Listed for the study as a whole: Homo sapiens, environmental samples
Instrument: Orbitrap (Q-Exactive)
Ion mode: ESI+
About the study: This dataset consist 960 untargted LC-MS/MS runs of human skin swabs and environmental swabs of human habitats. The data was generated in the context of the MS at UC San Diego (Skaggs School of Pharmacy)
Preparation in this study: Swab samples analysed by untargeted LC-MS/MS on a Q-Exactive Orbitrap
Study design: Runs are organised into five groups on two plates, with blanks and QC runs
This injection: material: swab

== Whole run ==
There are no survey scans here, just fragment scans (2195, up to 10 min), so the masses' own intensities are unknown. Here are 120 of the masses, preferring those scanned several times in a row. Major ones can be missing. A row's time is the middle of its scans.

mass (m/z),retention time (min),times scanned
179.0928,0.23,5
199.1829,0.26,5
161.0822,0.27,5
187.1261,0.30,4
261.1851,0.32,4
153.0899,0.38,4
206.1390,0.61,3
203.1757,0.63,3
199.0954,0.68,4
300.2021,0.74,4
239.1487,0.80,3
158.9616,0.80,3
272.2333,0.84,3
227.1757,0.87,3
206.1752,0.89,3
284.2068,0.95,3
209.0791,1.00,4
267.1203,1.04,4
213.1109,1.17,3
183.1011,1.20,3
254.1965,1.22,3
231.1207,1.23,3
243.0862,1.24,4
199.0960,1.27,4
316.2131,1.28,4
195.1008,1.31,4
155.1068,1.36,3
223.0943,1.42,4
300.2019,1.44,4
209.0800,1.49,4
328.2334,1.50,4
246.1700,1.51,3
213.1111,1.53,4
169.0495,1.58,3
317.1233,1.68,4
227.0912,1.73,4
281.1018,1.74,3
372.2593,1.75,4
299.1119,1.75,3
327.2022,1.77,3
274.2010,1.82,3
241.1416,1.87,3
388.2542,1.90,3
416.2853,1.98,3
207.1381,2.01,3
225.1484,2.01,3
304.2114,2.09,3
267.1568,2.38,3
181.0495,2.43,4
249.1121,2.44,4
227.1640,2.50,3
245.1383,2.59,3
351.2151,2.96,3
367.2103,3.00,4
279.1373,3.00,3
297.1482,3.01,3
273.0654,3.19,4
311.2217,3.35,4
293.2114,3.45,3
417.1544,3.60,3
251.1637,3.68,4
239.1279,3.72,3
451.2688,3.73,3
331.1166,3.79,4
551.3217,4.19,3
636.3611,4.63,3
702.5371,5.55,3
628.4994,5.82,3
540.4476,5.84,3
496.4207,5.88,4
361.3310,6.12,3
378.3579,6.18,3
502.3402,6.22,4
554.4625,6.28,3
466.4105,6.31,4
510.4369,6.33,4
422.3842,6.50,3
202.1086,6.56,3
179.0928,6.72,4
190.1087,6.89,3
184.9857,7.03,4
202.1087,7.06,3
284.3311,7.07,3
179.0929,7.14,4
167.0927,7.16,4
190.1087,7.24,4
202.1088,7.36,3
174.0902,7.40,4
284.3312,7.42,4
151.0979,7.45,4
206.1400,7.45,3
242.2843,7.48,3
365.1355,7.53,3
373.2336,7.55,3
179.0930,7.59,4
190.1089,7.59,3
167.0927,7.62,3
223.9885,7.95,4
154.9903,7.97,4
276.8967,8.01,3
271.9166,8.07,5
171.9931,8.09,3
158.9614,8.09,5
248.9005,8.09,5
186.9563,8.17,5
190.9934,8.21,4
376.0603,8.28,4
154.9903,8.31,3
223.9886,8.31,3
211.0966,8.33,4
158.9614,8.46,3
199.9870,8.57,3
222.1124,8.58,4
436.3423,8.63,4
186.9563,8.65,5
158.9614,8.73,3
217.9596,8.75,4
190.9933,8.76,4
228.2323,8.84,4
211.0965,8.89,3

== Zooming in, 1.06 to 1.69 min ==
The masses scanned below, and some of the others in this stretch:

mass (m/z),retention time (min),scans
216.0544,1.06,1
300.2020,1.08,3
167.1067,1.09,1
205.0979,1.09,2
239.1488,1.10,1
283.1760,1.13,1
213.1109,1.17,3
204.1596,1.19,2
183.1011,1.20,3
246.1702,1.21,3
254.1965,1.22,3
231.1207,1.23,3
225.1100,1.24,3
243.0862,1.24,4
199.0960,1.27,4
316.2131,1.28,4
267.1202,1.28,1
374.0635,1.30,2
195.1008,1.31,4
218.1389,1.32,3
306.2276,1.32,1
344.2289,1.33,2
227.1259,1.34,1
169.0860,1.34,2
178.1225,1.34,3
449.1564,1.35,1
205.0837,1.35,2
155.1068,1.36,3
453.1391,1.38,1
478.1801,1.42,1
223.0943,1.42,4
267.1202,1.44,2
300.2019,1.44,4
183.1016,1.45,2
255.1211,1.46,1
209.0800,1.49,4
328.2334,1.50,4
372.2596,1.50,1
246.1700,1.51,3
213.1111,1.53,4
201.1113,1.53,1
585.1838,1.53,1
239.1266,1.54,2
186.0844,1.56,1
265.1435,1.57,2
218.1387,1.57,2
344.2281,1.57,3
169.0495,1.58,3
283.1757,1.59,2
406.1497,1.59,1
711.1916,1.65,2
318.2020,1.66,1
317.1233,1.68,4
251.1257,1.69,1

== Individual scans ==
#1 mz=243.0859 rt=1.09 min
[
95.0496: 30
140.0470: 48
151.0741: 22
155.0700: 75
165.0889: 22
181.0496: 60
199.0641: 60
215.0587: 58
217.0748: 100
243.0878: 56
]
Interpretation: The ion is C11H15O6+. This scan alone may not settle the call. Much of the strong signal is not assigned to this ion.

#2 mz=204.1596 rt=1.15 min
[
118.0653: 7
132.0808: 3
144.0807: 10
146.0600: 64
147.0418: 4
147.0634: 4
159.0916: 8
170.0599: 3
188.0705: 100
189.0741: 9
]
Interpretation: Ion formula probably C10H22NO3+. This scan alone may not settle the call. Much of the strong signal is not assigned to this ion.

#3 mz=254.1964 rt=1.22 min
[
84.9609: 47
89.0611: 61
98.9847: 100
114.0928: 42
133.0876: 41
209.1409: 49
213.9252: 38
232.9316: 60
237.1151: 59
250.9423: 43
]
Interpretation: Ion formula probably C11H28NO5+. This scan alone may not settle the call. Much of the strong signal is not assigned to this ion.

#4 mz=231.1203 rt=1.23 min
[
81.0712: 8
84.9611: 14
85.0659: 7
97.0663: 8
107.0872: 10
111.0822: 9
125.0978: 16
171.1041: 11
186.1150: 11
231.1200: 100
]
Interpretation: The ion is C9H20NaO5+. This ion alone may not settle the call.

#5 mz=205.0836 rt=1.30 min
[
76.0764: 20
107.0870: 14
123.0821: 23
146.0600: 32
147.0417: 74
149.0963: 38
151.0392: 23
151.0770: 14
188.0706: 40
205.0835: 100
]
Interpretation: The ion is C10H14NaO3+. This scan alone may not settle the call.

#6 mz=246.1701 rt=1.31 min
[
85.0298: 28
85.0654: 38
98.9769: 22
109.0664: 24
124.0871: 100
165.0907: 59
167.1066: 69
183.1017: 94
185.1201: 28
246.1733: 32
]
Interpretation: The ion is C12H24NO4+. This scan alone may not settle the call.

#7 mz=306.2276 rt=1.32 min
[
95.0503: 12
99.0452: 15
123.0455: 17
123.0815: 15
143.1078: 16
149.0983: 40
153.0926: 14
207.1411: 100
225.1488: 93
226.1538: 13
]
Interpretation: Ion formula probably C15H32NO5+. The call may need more than this one scan.

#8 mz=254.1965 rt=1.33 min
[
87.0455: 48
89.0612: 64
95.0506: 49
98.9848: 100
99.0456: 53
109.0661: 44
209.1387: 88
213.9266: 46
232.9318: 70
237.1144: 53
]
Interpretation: Ion formula probably C11H28NO5+. This scan alone may not settle the call.

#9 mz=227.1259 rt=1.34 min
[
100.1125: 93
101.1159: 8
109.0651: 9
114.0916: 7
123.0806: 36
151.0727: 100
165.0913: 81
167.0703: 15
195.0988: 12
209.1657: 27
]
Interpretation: Precursor loses CH4O to 195.0988. No formula scored well. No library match.

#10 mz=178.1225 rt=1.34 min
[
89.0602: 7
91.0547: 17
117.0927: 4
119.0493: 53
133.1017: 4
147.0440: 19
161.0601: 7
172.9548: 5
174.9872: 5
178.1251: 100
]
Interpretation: Precursor loses C3H9N to 119.0493. Low-mass fragments fit 133.1017 C10H13+, 91.0547 C7H7+. Often a marker: 91.0547 (benzyl or tropylium); isomers are possible. No formula scored well. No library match.

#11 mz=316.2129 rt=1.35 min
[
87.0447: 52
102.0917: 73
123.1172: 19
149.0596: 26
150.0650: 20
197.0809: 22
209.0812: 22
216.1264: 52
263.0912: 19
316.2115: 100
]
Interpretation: The ion is C16H30NO5+. This scan alone may not settle the call.

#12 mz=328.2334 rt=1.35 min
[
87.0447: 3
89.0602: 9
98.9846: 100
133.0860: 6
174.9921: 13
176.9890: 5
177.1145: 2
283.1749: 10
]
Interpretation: Ion formula probably C14H34NO7+. This scan alone may not settle the call. Much of the strong signal is not assigned to this ion.

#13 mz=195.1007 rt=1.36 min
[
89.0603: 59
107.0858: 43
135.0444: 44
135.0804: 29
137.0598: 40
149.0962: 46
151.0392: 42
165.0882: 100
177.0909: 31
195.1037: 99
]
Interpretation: Precursor loses H2O to 177.0909, CH2O2 to 149.0962, C2H4O2 to 135.0804. Low-mass fragments fit 149.0962 C10H13O+, 135.0804 C9H11O+, 107.0858 C8H11+, 89.0603 C4H9O2+. Often a marker: 89.0603 (polyethylene glycol unit); isomers are possible. No formula scored well. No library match.

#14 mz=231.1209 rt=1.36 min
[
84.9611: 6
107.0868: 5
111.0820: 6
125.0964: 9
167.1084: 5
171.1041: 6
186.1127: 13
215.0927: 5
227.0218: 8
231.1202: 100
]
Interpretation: Ion formula probably C9H20NaO5+. This ion alone may not settle the call.

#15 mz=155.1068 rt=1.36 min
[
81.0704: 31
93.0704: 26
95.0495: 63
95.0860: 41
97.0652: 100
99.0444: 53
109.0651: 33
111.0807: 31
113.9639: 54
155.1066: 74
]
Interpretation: Ion C9H15O2+, likely [M+H]+ of C9H14O2; structure open.
Fragment ions:
- m/z 155.1066 C9H15O2+ precursor
- m/z 111.0807 C7H11O+
- m/z 109.0651 C7H9O+
- m/z 99.0444 C5H7O2+
- m/z 97.0652 C6H9O+
- m/z 95.0860 C7H11+
- m/z 95.0495 C6H7O+
- m/z 93.0704 C7H9+
- m/z 81.0704 C6H9+

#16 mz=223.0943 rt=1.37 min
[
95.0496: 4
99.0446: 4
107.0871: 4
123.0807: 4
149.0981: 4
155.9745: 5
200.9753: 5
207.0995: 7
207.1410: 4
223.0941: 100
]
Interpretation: The ion is C10H16NaO4+. This scan alone may not settle the call.

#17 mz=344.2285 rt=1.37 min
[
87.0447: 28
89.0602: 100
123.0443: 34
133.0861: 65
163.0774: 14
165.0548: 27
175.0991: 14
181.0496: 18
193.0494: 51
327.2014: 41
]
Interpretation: [M+NH4]+ of C14H30O8, probably heptaethylene glycol, OCCOCCOCCOCCOCCOCCOCCO.
Fragment ions:
- m/z 327.2014 C14H31O8+
- m/z 175.0991 C11H13NO+•
- m/z 165.0548 C9H9O3+
- m/z 133.0861 C6H13O3+
- m/z 123.0443 C7H7O2+
- m/z 89.0602 C4H9O2+
- m/z 87.0447 C4H7O2+
Structure candidates for C14H30O8 [M+NH4]+, most likely first:
- heptaethylene glycol, OCCOCCOCCOCCOCCOCCOCCO 0.78
- not listed 0.22

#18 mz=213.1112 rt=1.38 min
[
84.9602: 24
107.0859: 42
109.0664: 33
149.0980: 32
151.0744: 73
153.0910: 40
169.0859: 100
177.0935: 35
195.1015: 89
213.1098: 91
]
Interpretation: Precursor loses H2O to 195.1015, C2H4O2 to 153.0910. Low-mass fragments fit 107.0859 C8H11+. No formula scored well. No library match.

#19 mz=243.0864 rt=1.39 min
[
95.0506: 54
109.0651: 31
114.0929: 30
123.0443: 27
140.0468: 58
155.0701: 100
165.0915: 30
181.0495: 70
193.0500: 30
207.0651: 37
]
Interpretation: Tentatively 2,3-dihydroxy-1-(4-hydroxy-3,5-dimethoxyphenyl)propan-1-one, COc1cc(C(=O)C(O)CO)cc(OC)c1O (C11H14O6, [M+H]+).

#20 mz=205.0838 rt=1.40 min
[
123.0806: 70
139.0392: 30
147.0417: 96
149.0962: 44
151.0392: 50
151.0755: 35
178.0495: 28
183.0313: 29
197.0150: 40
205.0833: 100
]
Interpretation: Ion formula probably C10H14NaO3+.

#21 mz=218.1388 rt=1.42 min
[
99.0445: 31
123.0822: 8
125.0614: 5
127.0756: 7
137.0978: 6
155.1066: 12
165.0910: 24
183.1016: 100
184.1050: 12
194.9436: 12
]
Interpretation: Ion C10H20NO4+, likely [M+NH4]+ of C10H16O4; structure open. This scan alone may not settle the call.
Fragment ions:
- m/z 183.1016 C10H15O3+
- m/z 165.0910 C10H13O2+
- m/z 155.1066 C9H15O2+
- m/z 127.0756 C7H11O2+
- m/z 99.0445 C5H7O2+
Structure candidates for C10H16O4 [M+NH4]+, most likely first:
- 6,9-dioxo-decanoic acid, CC(=O)CCC(=O)CCCCC(=O)O 0.21
- not listed 0.79

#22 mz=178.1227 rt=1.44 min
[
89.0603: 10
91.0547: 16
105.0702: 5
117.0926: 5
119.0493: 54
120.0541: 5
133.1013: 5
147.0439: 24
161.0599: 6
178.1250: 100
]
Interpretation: Precursor loses CH3NO to 133.1013, C3H9N to 119.0493. Low-mass fragments fit 133.1013 C10H13+, 105.0702 C8H9+, 91.0547 C7H7+. Often a marker: 91.0547 (benzyl or tropylium); isomers are possible. No formula scored well. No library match.

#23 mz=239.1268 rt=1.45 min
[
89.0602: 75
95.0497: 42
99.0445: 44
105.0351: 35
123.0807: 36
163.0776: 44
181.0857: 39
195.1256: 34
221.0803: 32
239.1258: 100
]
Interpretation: Low-mass fragments fit 123.0807 C8H11O+, 99.0445 C5H7O2+, 95.0497 C6H7O+, 89.0602 C4H9O2+. Often a marker: 89.0602 (polyethylene glycol unit); isomers are possible. No formula scored well. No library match.

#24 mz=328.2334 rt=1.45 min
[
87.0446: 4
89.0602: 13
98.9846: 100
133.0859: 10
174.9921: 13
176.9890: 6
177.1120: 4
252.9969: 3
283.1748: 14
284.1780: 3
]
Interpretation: Ion formula probably C14H34NO7+. This scan alone may not settle the call. Much of the strong signal is not assigned to this ion.

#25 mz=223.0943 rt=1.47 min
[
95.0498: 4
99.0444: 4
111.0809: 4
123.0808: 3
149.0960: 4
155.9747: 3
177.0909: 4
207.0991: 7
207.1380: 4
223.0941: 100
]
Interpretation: The ion is C10H16NaO4+. This scan alone may not settle the call.

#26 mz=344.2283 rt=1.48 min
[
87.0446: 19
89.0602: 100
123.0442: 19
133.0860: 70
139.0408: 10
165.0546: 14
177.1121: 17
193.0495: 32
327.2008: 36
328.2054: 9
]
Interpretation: [M+NH4]+ of C14H30O8, probably heptaethylene glycol, OCCOCCOCCOCCOCCOCCOCCO.
Fragment ions:
- m/z 327.2008 C14H31O8+
- m/z 177.1121 C8H17O4+
- m/z 165.0546 C9H9O3+
- m/z 133.0860 C6H13O3+
- m/z 123.0442 C7H7O2+
- m/z 89.0602 C4H9O2+
- m/z 87.0446 C4H7O2+
Structure candidates for C14H30O8 [M+NH4]+, most likely first:
- heptaethylene glycol, OCCOCCOCCOCCOCCOCCOCCO 0.80
- not listed 0.20

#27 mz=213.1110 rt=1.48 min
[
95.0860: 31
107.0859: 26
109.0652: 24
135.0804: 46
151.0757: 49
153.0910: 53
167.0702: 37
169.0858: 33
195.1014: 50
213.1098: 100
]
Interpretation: Precursor loses H2O to 195.1014, C2H6O to 167.0702, C2H4O2 to 153.0910. Low-mass fragments fit 109.0652 C7H9O+, 107.0859 C8H11+, 95.0860 C7H11+. No formula scored well. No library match.

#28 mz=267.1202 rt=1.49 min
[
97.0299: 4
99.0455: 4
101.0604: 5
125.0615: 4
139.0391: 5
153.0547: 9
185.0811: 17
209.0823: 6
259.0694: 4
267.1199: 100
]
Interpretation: Ion formula probably C12H20NaO5+. This scan alone may not settle the call.

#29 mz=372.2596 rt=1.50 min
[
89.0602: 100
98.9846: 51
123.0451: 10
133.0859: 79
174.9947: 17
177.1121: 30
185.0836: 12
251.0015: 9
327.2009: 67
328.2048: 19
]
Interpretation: Ion C16H38NO8+, likely [M+NH4]+ of C16H34O8; structure open. Class: Organooxygen compounds. This scan alone may not settle the call.
Fragment ions:
- m/z 327.2009 C14H31O8+
- m/z 177.1121 C8H17O4+
- m/z 133.0859 C6H13O3+
- m/z 123.0451 C7H7O2+
- m/z 89.0602 C4H9O2+
Structure candidates for C16H34O8 [M+NH4]+, most likely first:
- CCOCCOCCOCCOCCOCCOCCOCCO 0.16
- not listed 0.84

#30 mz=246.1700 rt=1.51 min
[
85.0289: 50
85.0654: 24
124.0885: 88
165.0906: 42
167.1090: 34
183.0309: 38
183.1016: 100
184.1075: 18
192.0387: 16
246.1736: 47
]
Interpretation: Ion formula probably C12H24NO4+.

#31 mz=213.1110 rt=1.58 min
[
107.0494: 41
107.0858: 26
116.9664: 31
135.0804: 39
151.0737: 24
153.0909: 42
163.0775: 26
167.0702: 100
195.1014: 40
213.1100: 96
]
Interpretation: Precursor loses H2O to 195.1014, C2H6O to 167.0702, C2H4O2 to 153.0909. Low-mass fragments fit 135.0804 C9H11O+, 107.0858 C8H11+, 107.0494 C7H7O+. No formula scored well. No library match.

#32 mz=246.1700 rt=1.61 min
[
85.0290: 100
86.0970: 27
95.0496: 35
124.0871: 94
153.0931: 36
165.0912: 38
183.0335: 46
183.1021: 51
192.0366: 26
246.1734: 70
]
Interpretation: Low-mass fragments fit 124.0871 C6H10N3+, 86.0970 C5H12N+, 85.0290 C4H5O2+. Often a marker: 86.0970 (leucine or isoleucine immonium); isomers are possible. No formula scored well. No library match.

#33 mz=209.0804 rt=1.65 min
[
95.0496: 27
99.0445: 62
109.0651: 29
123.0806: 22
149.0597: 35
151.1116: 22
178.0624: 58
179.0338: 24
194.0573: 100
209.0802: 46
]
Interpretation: Ion C11H13O4+, likely [M+H]+ of C11H12O4; structure open.
Fragment ions:
- m/z 209.0802 C11H13O4+ precursor
- m/z 194.0573 C10H10O4+•
- m/z 179.0338 C9H7O4+
- m/z 178.0624 C10H10O3+•
- m/z 149.0597 C9H9O2+
- m/z 123.0806 C8H11O+
- m/z 109.0651 C7H9O+
- m/z 99.0445 C5H7O2+
- m/z 95.0496 C6H7O+
Structure candidates for C11H12O4 [M+H]+, most likely first:
- 4,6,7-trimethoxy-1-benzofuran, COc1cc(OC)c2ccoc2c1OC 0.21
- 4,5,7-trimethoxy-2-benzofuran, COc1cc(OC)c2cocc2c1OC 0.04
- 4,5,6-trimethoxy-1-benzofuran, COc1cc2occc2c(OC)c1OC 0.04
- not listed 0.71

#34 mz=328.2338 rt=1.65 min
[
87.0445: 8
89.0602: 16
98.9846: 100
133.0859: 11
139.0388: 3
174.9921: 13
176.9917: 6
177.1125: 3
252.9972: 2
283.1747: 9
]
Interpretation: Ion formula probably C14H34NO7+. This scan alone may not settle the call. Much of the strong signal is not assigned to this ion.

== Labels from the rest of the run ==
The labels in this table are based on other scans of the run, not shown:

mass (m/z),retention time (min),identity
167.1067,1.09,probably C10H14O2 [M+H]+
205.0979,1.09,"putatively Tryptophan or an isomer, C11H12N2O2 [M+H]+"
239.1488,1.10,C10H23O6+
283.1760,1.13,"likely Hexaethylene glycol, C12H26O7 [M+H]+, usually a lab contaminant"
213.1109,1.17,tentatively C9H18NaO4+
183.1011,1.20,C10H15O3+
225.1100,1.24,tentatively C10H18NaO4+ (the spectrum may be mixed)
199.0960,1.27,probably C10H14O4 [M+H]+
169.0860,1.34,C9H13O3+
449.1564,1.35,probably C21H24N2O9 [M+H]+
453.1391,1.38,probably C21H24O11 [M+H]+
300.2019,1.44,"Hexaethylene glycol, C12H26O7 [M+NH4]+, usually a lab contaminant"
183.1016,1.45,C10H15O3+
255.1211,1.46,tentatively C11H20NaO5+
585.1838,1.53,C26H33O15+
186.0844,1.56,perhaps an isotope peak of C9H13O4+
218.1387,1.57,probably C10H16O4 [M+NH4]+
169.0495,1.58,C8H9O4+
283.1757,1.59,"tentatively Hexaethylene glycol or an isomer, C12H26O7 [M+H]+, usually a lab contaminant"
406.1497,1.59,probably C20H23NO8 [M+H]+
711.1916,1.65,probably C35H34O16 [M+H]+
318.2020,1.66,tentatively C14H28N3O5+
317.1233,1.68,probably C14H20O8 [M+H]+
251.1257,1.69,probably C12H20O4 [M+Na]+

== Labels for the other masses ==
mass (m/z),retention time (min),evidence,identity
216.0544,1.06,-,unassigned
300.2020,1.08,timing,"probably [M+NH4]+ of the molecule that gives 283.1760 (likely Hexaethylene glycol), usually a lab contaminant"
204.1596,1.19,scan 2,tentatively C10H22NO3+ (the spectrum may be mixed)
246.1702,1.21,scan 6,probably C12H24NO4+
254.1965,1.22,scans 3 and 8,tentatively C11H28NO5+ (the spectrum may be mixed)
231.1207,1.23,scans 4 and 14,probably C9H20NaO5+
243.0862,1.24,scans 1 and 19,"tentatively 2,3-dihydroxy-1-(4-hydroxy-3,5-dimethoxyphenyl)propan-1-one, C11H14O6 [M+H]+"
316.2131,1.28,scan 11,probably C16H30NO5+
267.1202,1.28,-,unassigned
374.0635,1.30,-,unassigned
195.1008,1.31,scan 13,unassigned
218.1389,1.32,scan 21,probably C10H16O4 [M+NH4]+
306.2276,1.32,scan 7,tentatively C15H32NO5+
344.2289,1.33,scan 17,"likely heptaethylene glycol, C14H30O8 [M+NH4]+, usually a lab contaminant"
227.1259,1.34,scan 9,unassigned
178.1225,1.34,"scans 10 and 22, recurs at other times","unassigned (perhaps background, or a peak's tail)"
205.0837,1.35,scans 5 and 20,probably C10H14NaO3+
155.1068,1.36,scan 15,probably C9H14O2 [M+H]+
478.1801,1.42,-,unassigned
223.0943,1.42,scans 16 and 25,probably C10H16NaO4+
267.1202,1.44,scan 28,tentatively C12H20NaO5+
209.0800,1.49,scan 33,probably C11H12O4 [M+H]+
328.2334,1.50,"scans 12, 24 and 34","tentatively C14H34NO7+ (the spectrum may be mixed), in a PEG-type series, so probably a contaminant"
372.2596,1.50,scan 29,"probably C16H34O8 [M+NH4]+, in a PEG-type series, so probably a contaminant"
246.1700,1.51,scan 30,tentatively C12H24NO4+
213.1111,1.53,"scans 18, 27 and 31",unassigned
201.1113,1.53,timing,probably [M+H]+ of the molecule that gives 218.1387 (C10H16O4)
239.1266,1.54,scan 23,unassigned
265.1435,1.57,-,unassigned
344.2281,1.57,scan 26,"likely heptaethylene glycol, C14H30O8 [M+NH4]+, usually a lab contaminant"

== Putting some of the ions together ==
- At 1.13 min, 2 masses probably come from one molecule, likely Hexaethylene glycol (C12H26O7), usually a lab contaminant: 283.1760 [M+H]+ and 300.2020 [M+NH4]+.
- At 1.57 min, 2 masses probably come from one molecule, C10H16O4: 218.1387 [M+NH4]+ and 201.1113 [M+H]+.